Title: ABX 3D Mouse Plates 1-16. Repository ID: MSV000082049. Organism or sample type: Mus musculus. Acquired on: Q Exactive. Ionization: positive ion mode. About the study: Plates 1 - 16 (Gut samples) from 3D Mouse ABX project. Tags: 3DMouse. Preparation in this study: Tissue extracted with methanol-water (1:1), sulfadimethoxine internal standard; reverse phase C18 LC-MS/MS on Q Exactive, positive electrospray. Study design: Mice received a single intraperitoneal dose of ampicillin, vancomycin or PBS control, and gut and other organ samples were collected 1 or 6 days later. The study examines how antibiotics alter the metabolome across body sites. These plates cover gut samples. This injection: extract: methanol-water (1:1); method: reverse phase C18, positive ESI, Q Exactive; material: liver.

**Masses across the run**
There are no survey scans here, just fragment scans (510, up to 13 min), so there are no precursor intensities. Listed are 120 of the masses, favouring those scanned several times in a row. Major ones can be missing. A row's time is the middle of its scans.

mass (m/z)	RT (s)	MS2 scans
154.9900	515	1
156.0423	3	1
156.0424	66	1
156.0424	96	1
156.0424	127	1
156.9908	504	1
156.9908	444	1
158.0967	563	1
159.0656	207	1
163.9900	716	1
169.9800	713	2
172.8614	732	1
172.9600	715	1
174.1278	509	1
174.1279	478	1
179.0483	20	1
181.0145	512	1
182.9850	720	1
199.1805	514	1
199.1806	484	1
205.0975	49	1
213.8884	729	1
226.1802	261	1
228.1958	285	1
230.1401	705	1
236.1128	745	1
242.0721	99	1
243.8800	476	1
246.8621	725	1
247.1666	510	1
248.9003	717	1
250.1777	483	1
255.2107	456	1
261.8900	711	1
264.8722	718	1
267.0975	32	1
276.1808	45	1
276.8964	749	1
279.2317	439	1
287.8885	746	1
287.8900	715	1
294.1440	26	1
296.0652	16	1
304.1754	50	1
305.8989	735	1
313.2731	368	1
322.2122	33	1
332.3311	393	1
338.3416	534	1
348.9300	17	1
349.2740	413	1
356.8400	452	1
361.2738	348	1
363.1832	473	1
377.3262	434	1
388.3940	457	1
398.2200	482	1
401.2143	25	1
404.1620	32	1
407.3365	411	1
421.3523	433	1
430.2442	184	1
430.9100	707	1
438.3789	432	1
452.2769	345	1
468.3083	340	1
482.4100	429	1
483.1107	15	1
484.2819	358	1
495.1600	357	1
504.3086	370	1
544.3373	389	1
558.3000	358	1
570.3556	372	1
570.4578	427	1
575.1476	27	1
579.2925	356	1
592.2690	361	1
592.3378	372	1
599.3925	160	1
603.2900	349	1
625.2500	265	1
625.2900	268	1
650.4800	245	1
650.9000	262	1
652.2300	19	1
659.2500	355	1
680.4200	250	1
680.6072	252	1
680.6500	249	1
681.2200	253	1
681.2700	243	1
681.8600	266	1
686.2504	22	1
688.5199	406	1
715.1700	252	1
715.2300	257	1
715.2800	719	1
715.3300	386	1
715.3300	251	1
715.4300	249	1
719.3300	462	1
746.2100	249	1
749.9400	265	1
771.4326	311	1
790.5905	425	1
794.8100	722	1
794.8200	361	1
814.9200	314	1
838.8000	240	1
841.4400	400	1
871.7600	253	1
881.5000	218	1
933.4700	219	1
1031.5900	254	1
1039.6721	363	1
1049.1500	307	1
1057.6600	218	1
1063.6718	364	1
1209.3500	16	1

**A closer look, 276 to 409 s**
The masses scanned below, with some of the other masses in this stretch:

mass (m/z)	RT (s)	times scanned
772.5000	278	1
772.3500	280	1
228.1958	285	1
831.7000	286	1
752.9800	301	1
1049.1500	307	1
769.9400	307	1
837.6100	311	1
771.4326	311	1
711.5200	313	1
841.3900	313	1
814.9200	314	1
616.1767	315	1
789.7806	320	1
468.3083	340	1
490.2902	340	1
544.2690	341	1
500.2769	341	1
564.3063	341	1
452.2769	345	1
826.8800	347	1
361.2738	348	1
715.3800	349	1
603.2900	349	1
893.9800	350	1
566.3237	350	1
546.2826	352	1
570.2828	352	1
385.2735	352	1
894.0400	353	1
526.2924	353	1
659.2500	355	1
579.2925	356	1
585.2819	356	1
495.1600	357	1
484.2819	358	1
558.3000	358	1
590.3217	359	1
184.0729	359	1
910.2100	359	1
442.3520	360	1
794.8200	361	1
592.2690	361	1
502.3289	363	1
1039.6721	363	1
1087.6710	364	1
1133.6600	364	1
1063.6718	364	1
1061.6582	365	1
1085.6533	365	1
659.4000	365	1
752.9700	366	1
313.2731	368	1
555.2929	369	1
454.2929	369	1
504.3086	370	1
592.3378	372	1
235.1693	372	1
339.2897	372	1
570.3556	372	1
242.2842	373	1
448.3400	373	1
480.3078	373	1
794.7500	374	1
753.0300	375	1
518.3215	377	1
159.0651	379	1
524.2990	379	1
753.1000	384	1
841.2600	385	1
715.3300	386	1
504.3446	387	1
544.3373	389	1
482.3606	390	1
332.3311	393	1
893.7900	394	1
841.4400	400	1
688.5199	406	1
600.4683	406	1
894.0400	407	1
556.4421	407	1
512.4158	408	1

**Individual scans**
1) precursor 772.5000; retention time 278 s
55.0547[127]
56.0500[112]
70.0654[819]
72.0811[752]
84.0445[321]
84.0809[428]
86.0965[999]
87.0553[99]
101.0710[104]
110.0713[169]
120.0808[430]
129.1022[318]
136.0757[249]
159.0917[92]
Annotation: Low-mass fragments fit 159.0917 C10H11N2+, 136.0757 C8H10NO+, 129.1022 C6H13N2O+, 120.0808 C8H10N+, 110.0713 C5H8N3+, 101.0710 C4H9N2O+, 87.0553 C3H7N2O+, 86.0965 C5H12N+, 84.0809 C5H10N+, 84.0445 C4H6NO+, 72.0811 C4H10N+, 70.0654 C4H8N+, 56.0500 C3H6N+, 55.0547 C4H7+. No formula scored well. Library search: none.

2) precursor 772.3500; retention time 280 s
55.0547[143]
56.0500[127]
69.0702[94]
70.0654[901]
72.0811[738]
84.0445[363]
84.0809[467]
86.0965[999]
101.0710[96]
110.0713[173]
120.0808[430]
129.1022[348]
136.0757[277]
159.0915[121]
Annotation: Low-mass fragments fit 159.0915 C10H11N2+, 136.0757 C8H10NO+, 129.1022 C6H13N2O+, 120.0808 C8H10N+, 110.0713 C5H8N3+, 101.0710 C4H9N2O+, 86.0965 C5H12N+, 84.0809 C5H10N+, 84.0445 C4H6NO+, 72.0811 C4H10N+, 70.0654 C4H8N+, 69.0702 C5H9+, 56.0500 C3H6N+, 55.0547 C4H7+. No formula scored well. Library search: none.

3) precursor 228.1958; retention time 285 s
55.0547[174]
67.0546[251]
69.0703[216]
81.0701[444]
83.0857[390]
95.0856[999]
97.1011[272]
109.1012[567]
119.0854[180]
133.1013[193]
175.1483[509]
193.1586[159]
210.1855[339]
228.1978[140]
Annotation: The ion is C13H26NO2+. Class: Fatty Acyls.
Peak assignments:
  55.0547 = C4H7+
  67.0546 = C5H7+
  69.0703 = C5H9+
  81.0701 = C6H9+
  83.0857 = C6H11+
  95.0856 = C7H11+
  97.1011 = C7H13+
  109.1012 = C8H13+
  119.0854 = C9H11+
  133.1013 = C10H13+
  175.1483 = C13H19+
  193.1586 = C13H21O+
  210.1855 = C13H24NO+
  228.1978 = C13H26NO2+ (precursor)

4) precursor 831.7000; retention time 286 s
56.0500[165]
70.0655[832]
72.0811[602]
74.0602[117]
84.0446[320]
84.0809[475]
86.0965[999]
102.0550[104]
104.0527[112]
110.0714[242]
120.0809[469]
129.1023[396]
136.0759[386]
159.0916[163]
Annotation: Low-mass fragments fit 159.0916 C10H11N2+, 136.0759 C8H10NO+, 129.1023 C6H13N2O+, 120.0809 C8H10N+, 110.0714 C5H8N3+, 102.0550 C4H8NO2+, 86.0965 C5H12N+, 84.0809 C5H10N+, 84.0446 C4H6NO+, 74.0602 C3H8NO+, 72.0811 C4H10N+, 70.0655 C4H8N+, 56.0500 C3H6N+. No formula scored well. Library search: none.

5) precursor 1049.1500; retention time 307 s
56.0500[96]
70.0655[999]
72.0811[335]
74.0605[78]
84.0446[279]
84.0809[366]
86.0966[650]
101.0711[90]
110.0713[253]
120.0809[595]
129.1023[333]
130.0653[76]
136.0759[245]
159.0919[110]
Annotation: Low-mass fragments fit 159.0919 C10H11N2+, 136.0759 C8H10NO+, 130.0653 C9H8N+, 129.1023 C6H13N2O+, 120.0809 C8H10N+, 110.0713 C5H8N3+, 101.0711 C4H9N2O+, 86.0966 C5H12N+, 84.0809 C5H10N+, 84.0446 C4H6NO+, 74.0605 C3H8NO+, 72.0811 C4H10N+, 70.0655 C4H8N+, 56.0500 C3H6N+. No formula scored well. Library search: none.

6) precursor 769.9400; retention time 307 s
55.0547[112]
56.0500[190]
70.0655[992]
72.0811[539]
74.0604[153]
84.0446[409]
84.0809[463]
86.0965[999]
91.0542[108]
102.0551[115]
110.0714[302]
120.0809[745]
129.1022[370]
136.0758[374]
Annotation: Low-mass fragments fit 136.0758 C8H10NO+, 129.1022 C6H13N2O+, 120.0809 C8H10N+, 110.0714 C5H8N3+, 102.0551 C4H8NO2+, 91.0542 C7H7+, 86.0965 C5H12N+, 84.0809 C5H10N+, 84.0446 C4H6NO+, 74.0604 C3H8NO+, 72.0811 C4H10N+, 70.0655 C4H8N+, 56.0500 C3H6N+, 55.0547 C4H7+. No formula scored well. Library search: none.

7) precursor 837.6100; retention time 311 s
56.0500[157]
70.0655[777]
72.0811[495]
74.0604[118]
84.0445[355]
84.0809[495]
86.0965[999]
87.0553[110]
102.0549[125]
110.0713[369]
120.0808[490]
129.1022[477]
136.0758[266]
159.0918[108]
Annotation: Low-mass fragments fit 159.0918 C10H11N2+, 136.0758 C8H10NO+, 129.1022 C6H13N2O+, 120.0808 C8H10N+, 110.0713 C5H8N3+, 102.0549 C4H8NO2+, 87.0553 C3H7N2O+, 86.0965 C5H12N+, 84.0809 C5H10N+, 84.0445 C4H6NO+, 74.0604 C3H8NO+, 72.0811 C4H10N+, 70.0655 C4H8N+, 56.0500 C3H6N+. No formula scored well. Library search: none.

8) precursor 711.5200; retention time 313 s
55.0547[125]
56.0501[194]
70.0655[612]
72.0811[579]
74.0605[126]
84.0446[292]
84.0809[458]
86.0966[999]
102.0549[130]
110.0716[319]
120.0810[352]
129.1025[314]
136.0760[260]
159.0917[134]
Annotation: Low-mass fragments fit 159.0917 C10H11N2+, 136.0760 C8H10NO+, 129.1025 C6H13N2O+, 120.0810 C8H10N+, 110.0716 C5H8N3+, 102.0549 C4H8NO2+, 86.0966 C5H12N+, 84.0809 C5H10N+, 84.0446 C4H6NO+, 74.0605 C3H8NO+, 72.0811 C4H10N+, 70.0655 C4H8N+, 56.0501 C3H6N+, 55.0547 C4H7+. No formula scored well. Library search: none.

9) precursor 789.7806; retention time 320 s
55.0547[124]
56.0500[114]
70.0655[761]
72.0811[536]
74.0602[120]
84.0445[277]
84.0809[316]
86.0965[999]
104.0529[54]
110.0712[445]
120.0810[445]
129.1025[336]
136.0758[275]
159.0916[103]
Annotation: Low-mass fragments fit 159.0916 C10H11N2+, 136.0758 C8H10NO+, 129.1025 C6H13N2O+, 120.0810 C8H10N+, 110.0712 C5H8N3+, 86.0965 C5H12N+, 84.0809 C5H10N+, 84.0445 C4H6NO+, 74.0602 C3H8NO+, 72.0811 C4H10N+, 70.0655 C4H8N+, 56.0500 C3H6N+, 55.0547 C4H7+. No formula scored well. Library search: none.

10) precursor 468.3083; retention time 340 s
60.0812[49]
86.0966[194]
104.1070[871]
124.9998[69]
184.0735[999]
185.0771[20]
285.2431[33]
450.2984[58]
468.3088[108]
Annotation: Lipid: LPC 14:0 (C22H46NO7P, [M+H]+). Branching and the place of the chain on the backbone are not determined.
Peak assignments:
  60.0812 = C3H10N+
  86.0966 = C5H12N+
  104.1070 = C5H14NO+
  124.9998 = C2H6O4P+
  184.0735 = C5H15NO4P+
  450.2984 = C22H45NO6P+
  468.3088 = C22H47NO7P+ (precursor)

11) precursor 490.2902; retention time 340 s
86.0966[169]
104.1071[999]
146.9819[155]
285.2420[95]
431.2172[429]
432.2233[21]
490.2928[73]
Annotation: Elutes with scan 10, and the two masses fit one molecule, C22H46NO7P, as [M+H]+ there and [M+Na]+ here. [M+Na]+ of LPC 14:0, C22H46NO7P; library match, given at the level the spectrum supports. The spectrum gives chain length, not branching or attachment site. Class: lysophosphatidylcholine.
Peak assignments:
  86.0966 = C5H12N+
  104.1071 = C5H14NO+
  146.9819 = C2H5NaO4P+
  285.2420 = C17H33O3+
  431.2172 = C19H37NaO7P+
  490.2928 = C22H46NNaO7P+ (precursor)

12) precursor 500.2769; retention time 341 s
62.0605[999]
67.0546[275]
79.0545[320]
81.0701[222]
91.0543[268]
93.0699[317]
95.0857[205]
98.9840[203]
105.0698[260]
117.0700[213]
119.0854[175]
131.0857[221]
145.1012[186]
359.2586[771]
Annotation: LPE 20:5, C25H42NO7P, [M+H]+; lysophosphatidylethanolamine by its class-specific fragments.
Peak assignments:
  62.0605 = C2H8NO+
  67.0546 = C5H7+
  79.0545 = C6H7+
  81.0701 = C6H9+
  91.0543 = C7H7+
  93.0699 = C7H9+
  95.0857 = C7H11+
  98.9840 = H4O4P+
  105.0698 = C8H9+
  117.0700 = C9H9+
  119.0854 = C9H11+
  131.0857 = C10H11+
  145.1012 = C11H13+
  359.2586 = C23H35O3+

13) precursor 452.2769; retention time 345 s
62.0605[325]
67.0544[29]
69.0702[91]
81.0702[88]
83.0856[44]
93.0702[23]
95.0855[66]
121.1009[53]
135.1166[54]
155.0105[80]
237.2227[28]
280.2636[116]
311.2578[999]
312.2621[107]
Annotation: lysophosphatidylethanolamine; LPE 16:1; C21H42NO7P; [M+H]+.
Peak assignments:
  62.0605 = C2H8NO+
  69.0702 = C5H9+
  81.0702 = C6H9+
  83.0856 = C6H11+
  95.0855 = C7H11+
  121.1009 = C9H13+
  135.1166 = C10H15+
  155.0105 = C3H8O5P+
  280.2636 = C18H34NO+
  311.2578 = C19H35O3+

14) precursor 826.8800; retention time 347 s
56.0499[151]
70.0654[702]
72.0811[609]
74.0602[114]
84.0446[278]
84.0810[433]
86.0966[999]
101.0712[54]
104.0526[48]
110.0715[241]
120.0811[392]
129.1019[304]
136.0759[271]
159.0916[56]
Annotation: Low-mass fragments fit 159.0916 C10H11N2+, 136.0759 C8H10NO+, 120.0811 C8H10N+, 110.0715 C5H8N3+, 101.0712 C4H9N2O+, 86.0966 C5H12N+, 84.0810 C5H10N+, 84.0446 C4H6NO+, 74.0602 C3H8NO+, 72.0811 C4H10N+, 70.0654 C4H8N+, 56.0499 C3H6N+. No formula scored well. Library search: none.

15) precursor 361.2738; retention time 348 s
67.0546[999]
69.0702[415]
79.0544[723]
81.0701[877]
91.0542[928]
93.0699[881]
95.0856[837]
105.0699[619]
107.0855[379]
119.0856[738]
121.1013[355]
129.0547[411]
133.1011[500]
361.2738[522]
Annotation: The ion is C23H37O3+.
Peak assignments:
  67.0546 = C5H7+
  69.0702 = C5H9+
  79.0544 = C6H7+
  81.0701 = C6H9+
  91.0542 = C7H7+
  93.0699 = C7H9+
  95.0856 = C7H11+
  105.0699 = C8H9+
  107.0855 = C8H11+
  119.0856 = C9H11+
  121.1013 = C9H13+
  129.0547 = C6H9O3+
  133.1011 = C10H13+
  361.2738 = C23H37O3+ (precursor)

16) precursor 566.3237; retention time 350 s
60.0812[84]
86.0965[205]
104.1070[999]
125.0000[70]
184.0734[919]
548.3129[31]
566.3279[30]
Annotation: The ion is C28H50NNaO7P+. Class: Glycerophospholipids.
Peak assignments:
  60.0812 = C3H10N+
  86.0965 = C5H12N+
  104.1070 = C5H14NO+
  566.3279 = C28H50NNaO7P+ (precursor)

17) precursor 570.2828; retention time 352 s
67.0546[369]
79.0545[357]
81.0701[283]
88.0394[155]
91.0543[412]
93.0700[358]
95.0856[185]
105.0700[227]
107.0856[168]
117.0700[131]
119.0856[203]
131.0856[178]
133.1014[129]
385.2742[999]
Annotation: [M+H]+ of C28H44NO9P. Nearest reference: LPS 22:6; the fit is partial. Double-bond position and branching are not determined. Compound class: lysophosphatidylserine.
Peak assignments:
  91.0543 = C7H7+
  93.0700 = C7H9+
  95.0856 = C7H11+
  105.0700 = C8H9+
  107.0856 = C8H11+
  117.0700 = C9H9+
  119.0856 = C9H11+
  131.0856 = C10H11+
  133.1014 = C10H13+
  385.2742 = C25H37O3+

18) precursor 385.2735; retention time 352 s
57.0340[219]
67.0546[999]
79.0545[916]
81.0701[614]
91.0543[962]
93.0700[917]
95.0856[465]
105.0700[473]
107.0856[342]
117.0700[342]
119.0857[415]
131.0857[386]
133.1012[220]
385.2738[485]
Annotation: The ion is C25H37O3+.
Peak assignments:
  57.0340 = C3H5O+
  67.0546 = C5H7+
  79.0545 = C6H7+
  81.0701 = C6H9+
  91.0543 = C7H7+
  93.0700 = C7H9+
  95.0856 = C7H11+
  105.0700 = C8H9+
  107.0856 = C8H11+
  117.0700 = C9H9+
  119.0857 = C9H11+
  131.0857 = C10H11+
  133.1012 = C10H13+
  385.2738 = C25H37O3+ (precursor)

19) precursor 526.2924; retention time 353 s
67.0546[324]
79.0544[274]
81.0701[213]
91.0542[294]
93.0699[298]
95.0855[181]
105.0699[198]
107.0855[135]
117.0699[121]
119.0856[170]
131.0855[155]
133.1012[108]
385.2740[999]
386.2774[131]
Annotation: Fragments are those of a lysophosphatidylethanolamine. Mass fits LPE 22:6, C27H44NO7P, as [M+H]+.
Peak assignments:
  67.0546 = C5H7+
  79.0544 = C6H7+
  81.0701 = C6H9+
  91.0542 = C7H7+
  93.0699 = C7H9+
  95.0855 = C7H11+
  105.0699 = C8H9+
  107.0855 = C8H11+
  117.0699 = C9H9+
  119.0856 = C9H11+
  131.0855 = C10H11+
  133.1012 = C10H13+
  385.2740 = C25H37O3+

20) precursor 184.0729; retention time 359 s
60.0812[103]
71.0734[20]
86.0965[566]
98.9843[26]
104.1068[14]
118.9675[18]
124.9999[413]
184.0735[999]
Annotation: The ion is C5H15NO4P+.
Peak assignments:
  60.0812 = C3H10N+
  86.0965 = C5H12N+
  98.9843 = H4O4P+
  124.9999 = C2H6O4P+
  184.0735 = C5H15NO4P+ (precursor)

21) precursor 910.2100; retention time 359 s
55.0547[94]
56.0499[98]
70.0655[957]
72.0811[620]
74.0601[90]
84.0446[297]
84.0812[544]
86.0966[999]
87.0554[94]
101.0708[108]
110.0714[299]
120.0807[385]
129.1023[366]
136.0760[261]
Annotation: Low-mass fragments fit 136.0760 C8H10NO+, 129.1023 C6H13N2O+, 120.0807 C8H10N+, 110.0714 C5H8N3+, 101.0708 C4H9N2O+, 87.0554 C3H7N2O+, 86.0966 C5H12N+, 84.0812 C5H10N+, 84.0446 C4H6NO+, 74.0601 C3H8NO+, 72.0811 C4H10N+, 70.0655 C4H8N+, 56.0499 C3H6N+, 55.0547 C4H7+. No formula scored well. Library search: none.

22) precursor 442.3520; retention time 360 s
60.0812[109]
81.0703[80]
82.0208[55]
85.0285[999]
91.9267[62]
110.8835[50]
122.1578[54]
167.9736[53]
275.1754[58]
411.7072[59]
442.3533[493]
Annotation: Level 3: CAR 18:1;O | C25H47NO5 | [M+H]+.
Peak assignments:
  60.0812 = C3H10N+
  81.0703 = C6H9+
  85.0285 = C4H5O2+
  442.3533 = C25H48NO5+ (precursor)

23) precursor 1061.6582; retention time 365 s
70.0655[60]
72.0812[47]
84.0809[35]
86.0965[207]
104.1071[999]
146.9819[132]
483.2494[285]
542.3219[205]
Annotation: The ion is C52H100N2NaO14P2+. Class: Glycerophospholipids.
Peak assignments:
  70.0655 = C4H8N+
  72.0812 = C4H10N+
  86.0965 = C5H12N+
  104.1071 = C5H14NO+
  146.9819 = C2H5NaO4P+

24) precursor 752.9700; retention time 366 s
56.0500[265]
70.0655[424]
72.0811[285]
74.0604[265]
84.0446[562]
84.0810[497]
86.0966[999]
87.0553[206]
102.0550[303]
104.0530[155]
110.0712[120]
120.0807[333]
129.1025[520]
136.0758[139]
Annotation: Low-mass fragments fit 136.0758 C8H10NO+, 129.1025 C6H13N2O+, 120.0807 C8H10N+, 110.0712 C5H8N3+, 102.0550 C4H8NO2+, 87.0553 C3H7N2O+, 86.0966 C5H12N+, 84.0810 C5H10N+, 84.0446 C4H6NO+, 74.0604 C3H8NO+, 72.0811 C4H10N+, 70.0655 C4H8N+, 56.0500 C3H6N+. No formula scored well. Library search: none.

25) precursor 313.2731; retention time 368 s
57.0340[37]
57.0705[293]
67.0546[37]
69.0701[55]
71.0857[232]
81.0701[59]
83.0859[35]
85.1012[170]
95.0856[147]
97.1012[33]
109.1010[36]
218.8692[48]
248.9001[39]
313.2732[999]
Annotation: The ion is C19H37O3+. Class: Glycerolipids. Possibly formed in the source.
Peak assignments:
  57.0340 = C3H5O+
  57.0705 = C4H9+
  67.0546 = C5H7+
  69.0701 = C5H9+
  71.0857 = C5H11+
  81.0701 = C6H9+
  83.0859 = C6H11+
  85.1012 = C6H13+
  95.0856 = C7H11+
  97.1012 = C7H13+
  109.1010 = C8H13+
  313.2732 = C19H37O3+ (precursor)

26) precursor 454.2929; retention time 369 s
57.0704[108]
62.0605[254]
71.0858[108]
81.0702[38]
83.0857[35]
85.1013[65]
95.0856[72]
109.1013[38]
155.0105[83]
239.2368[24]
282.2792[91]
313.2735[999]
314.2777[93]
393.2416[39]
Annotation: Fragments are those of a lysophosphatidylethanolamine. Mass fits LPE 16:0, C21H44NO7P, as [M+H]+. Branching and the place of the chain on the backbone are not determined.
Peak assignments:
  57.0704 = C4H9+
  62.0605 = C2H8NO+
  71.0858 = C5H11+
  85.1013 = C6H13+
  95.0856 = C7H11+
  155.0105 = C3H8O5P+
  282.2792 = C18H36NO+
  313.2735 = C19H37O3+

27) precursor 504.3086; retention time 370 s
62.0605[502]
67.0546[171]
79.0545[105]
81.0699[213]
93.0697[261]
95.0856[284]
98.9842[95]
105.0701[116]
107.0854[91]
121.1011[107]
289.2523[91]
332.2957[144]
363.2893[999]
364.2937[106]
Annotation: LPE 20:3, C25H46NO7P, [M+H]+; lysophosphatidylethanolamine by its class-specific fragments. Double-bond position and branching are not determined.
Peak assignments:
  62.0605 = C2H8NO+
  67.0546 = C5H7+
  79.0545 = C6H7+
  81.0699 = C6H9+
  93.0697 = C7H9+
  95.0856 = C7H11+
  98.9842 = H4O4P+
  105.0701 = C8H9+
  107.0854 = C8H11+
  121.1011 = C9H13+
  289.2523 = C20H33O+
  332.2957 = C22H38NO+
  363.2893 = C23H39O3+

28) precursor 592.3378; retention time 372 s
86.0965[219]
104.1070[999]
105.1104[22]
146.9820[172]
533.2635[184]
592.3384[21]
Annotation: Probably LPC 22:5, C30H52NO7P, as [M+Na]+.
Peak assignments:
  86.0965 = C5H12N+
  104.1070 = C5H14NO+
  146.9820 = C2H5NaO4P+
  533.2635 = C27H43NaO7P+
  592.3384 = C30H52NNaO7P+ (precursor)

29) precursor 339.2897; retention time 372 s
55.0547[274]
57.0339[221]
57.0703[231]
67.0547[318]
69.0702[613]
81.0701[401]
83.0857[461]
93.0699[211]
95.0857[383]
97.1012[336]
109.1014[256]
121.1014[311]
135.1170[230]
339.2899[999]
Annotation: The ion is C21H39O3+. Class: Glycerolipids.
Peak assignments:
  55.0547 = C4H7+
  57.0339 = C3H5O+
  57.0703 = C4H9+
  67.0547 = C5H7+
  69.0702 = C5H9+
  81.0701 = C6H9+
  83.0857 = C6H11+
  93.0699 = C7H9+
  95.0857 = C7H11+
  97.1012 = C7H13+
  109.1014 = C8H13+
  121.1014 = C9H13+
  135.1170 = C10H15+
  339.2899 = C21H39O3+ (precursor)

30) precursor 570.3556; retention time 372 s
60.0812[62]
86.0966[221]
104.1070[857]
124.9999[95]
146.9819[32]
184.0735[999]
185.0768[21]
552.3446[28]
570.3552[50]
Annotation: Elutes with scan 28, and together they fit one molecule, C30H52NO7P, as [M+Na]+ there and [M+H]+ here. The ion is then C30H53NO7P+.
Peak assignments:
  60.0812 = C3H10N+
  86.0966 = C5H12N+
  104.1070 = C5H14NO+
  124.9999 = C2H6O4P+
  184.0735 = C5H15NO4P+
  570.3552 = C30H53NO7P+ (precursor)

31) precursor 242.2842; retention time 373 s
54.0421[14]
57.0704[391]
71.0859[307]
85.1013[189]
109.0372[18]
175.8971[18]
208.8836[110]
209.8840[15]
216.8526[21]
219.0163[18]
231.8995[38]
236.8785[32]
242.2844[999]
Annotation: The ion is C16H36N+. Class: Organonitrogen compounds.
Peak assignments:
  57.0704 = C4H9+
  71.0859 = C5H11+
  85.1013 = C6H13+
  242.2844 = C16H36N+ (precursor)

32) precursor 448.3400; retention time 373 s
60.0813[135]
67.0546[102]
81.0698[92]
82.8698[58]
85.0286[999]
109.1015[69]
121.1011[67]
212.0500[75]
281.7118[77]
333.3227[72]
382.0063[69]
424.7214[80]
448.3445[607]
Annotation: The ion is C27H46NO4+. Class: Fatty Acyls.
Peak assignments:
  60.0813 = C3H10N+
  67.0546 = C5H7+
  81.0698 = C6H9+
  85.0286 = C4H5O2+
  109.1015 = C8H13+
  121.1011 = C9H13+
  448.3445 = C27H46NO4+ (precursor)

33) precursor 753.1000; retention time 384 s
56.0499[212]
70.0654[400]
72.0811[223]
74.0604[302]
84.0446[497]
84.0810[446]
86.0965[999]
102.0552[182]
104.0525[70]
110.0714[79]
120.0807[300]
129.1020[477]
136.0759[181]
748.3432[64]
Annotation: Low-mass fragments fit 136.0759 C8H10NO+, 129.1020 C6H13N2O+, 120.0807 C8H10N+, 110.0714 C5H8N3+, 102.0552 C4H8NO2+, 86.0965 C5H12N+, 84.0810 C5H10N+, 84.0446 C4H6NO+, 74.0604 C3H8NO+, 72.0811 C4H10N+, 70.0654 C4H8N+, 56.0499 C3H6N+. No formula scored well. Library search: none.

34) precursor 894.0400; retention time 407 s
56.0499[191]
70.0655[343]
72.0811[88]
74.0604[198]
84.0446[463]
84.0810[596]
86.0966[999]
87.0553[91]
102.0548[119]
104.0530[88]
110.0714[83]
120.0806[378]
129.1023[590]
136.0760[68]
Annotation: Low-mass fragments fit 136.0760 C8H10NO+, 129.1023 C6H13N2O+, 120.0806 C8H10N+, 110.0714 C5H8N3+, 102.0548 C4H8NO2+, 87.0553 C3H7N2O+, 86.0966 C5H12N+, 84.0810 C5H10N+, 84.0446 C4H6NO+, 74.0604 C3H8NO+, 72.0811 C4H10N+, 70.0655 C4H8N+, 56.0499 C3H6N+. No formula scored well. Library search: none.

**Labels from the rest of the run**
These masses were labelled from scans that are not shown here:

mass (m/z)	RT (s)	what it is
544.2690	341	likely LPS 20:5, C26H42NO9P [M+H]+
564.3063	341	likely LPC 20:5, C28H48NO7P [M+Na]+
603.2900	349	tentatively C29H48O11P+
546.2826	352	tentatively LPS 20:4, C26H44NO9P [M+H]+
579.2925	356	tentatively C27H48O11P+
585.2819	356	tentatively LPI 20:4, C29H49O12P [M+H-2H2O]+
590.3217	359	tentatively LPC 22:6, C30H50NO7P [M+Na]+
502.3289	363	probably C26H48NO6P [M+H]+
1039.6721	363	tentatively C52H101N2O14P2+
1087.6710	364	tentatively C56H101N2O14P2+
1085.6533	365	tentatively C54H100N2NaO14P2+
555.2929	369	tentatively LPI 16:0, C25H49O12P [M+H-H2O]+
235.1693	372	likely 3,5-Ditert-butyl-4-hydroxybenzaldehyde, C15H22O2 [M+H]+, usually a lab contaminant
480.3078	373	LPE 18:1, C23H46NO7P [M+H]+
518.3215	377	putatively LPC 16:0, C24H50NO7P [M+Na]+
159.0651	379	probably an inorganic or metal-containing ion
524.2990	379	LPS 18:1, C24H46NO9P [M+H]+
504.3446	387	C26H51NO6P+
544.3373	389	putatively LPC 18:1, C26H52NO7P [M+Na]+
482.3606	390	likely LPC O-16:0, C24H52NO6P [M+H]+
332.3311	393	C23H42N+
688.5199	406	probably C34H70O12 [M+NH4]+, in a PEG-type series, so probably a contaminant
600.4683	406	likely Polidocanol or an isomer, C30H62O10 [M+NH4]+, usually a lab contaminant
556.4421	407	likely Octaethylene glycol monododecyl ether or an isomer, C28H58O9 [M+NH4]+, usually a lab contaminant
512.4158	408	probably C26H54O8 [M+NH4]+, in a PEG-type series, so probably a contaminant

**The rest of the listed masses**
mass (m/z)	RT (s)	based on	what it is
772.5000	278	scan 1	no label
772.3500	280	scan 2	no label
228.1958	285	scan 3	C13H26NO2+
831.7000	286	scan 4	no label
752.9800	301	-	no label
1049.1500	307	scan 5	no label
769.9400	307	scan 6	no label
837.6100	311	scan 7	no label
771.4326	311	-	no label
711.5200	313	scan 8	no label
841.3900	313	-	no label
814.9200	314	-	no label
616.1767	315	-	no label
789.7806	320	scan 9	no label
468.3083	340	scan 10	LPC 14:0, C22H46NO7P [M+H]+
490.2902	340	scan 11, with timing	probably [M+Na]+ of the molecule that gives 468.3083 (LPC 14:0)
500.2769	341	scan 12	LPE 20:5, C25H42NO7P [M+H]+
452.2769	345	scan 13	LPE 16:1, C21H42NO7P [M+H]+
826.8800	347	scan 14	no label
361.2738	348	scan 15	C23H37O3+
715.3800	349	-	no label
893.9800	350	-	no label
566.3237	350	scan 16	C28H50NNaO7P+
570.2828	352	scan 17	tentatively LPS 22:6 or an isomer, C28H44NO9P [M+H]+
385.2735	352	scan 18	C25H37O3+
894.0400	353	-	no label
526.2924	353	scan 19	LPE 22:6, C27H44NO7P [M+H]+
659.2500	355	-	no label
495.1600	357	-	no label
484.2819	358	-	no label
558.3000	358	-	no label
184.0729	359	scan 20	C5H15NO4P+
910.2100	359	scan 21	no label
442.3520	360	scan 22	CAR 18:1;O, C25H47NO5 [M+H]+
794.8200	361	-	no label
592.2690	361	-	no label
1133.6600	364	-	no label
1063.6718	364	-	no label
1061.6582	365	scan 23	C52H100N2NaO14P2+
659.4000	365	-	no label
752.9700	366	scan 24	no label
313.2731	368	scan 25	C19H37O3+
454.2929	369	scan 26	LPE 16:0, C21H44NO7P [M+H]+
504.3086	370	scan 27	LPE 20:3, C25H46NO7P [M+H]+
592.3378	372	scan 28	likely LPC 22:5, C30H52NO7P [M+Na]+
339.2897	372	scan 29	C21H39O3+
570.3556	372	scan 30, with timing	probably [M+H]+ of the molecule that gives 592.3378 (likely LPC 22:5)
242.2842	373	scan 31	C16H36N+
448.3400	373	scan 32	C27H46NO4+
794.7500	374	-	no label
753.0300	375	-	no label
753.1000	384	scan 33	no label
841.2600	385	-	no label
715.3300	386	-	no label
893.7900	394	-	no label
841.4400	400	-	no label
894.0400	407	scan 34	no label

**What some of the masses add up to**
- At 340 s, 2 masses probably come from one molecule, LPC 14:0 (C22H46NO7P): 468.3083 [M+H]+ and 490.2902 [M+Na]+.
- At 372 s, 2 masses probably come from one molecule, likely LPC 22:5 (C30H52NO7P): 592.3378 [M+Na]+ and 570.3556 [M+H]+.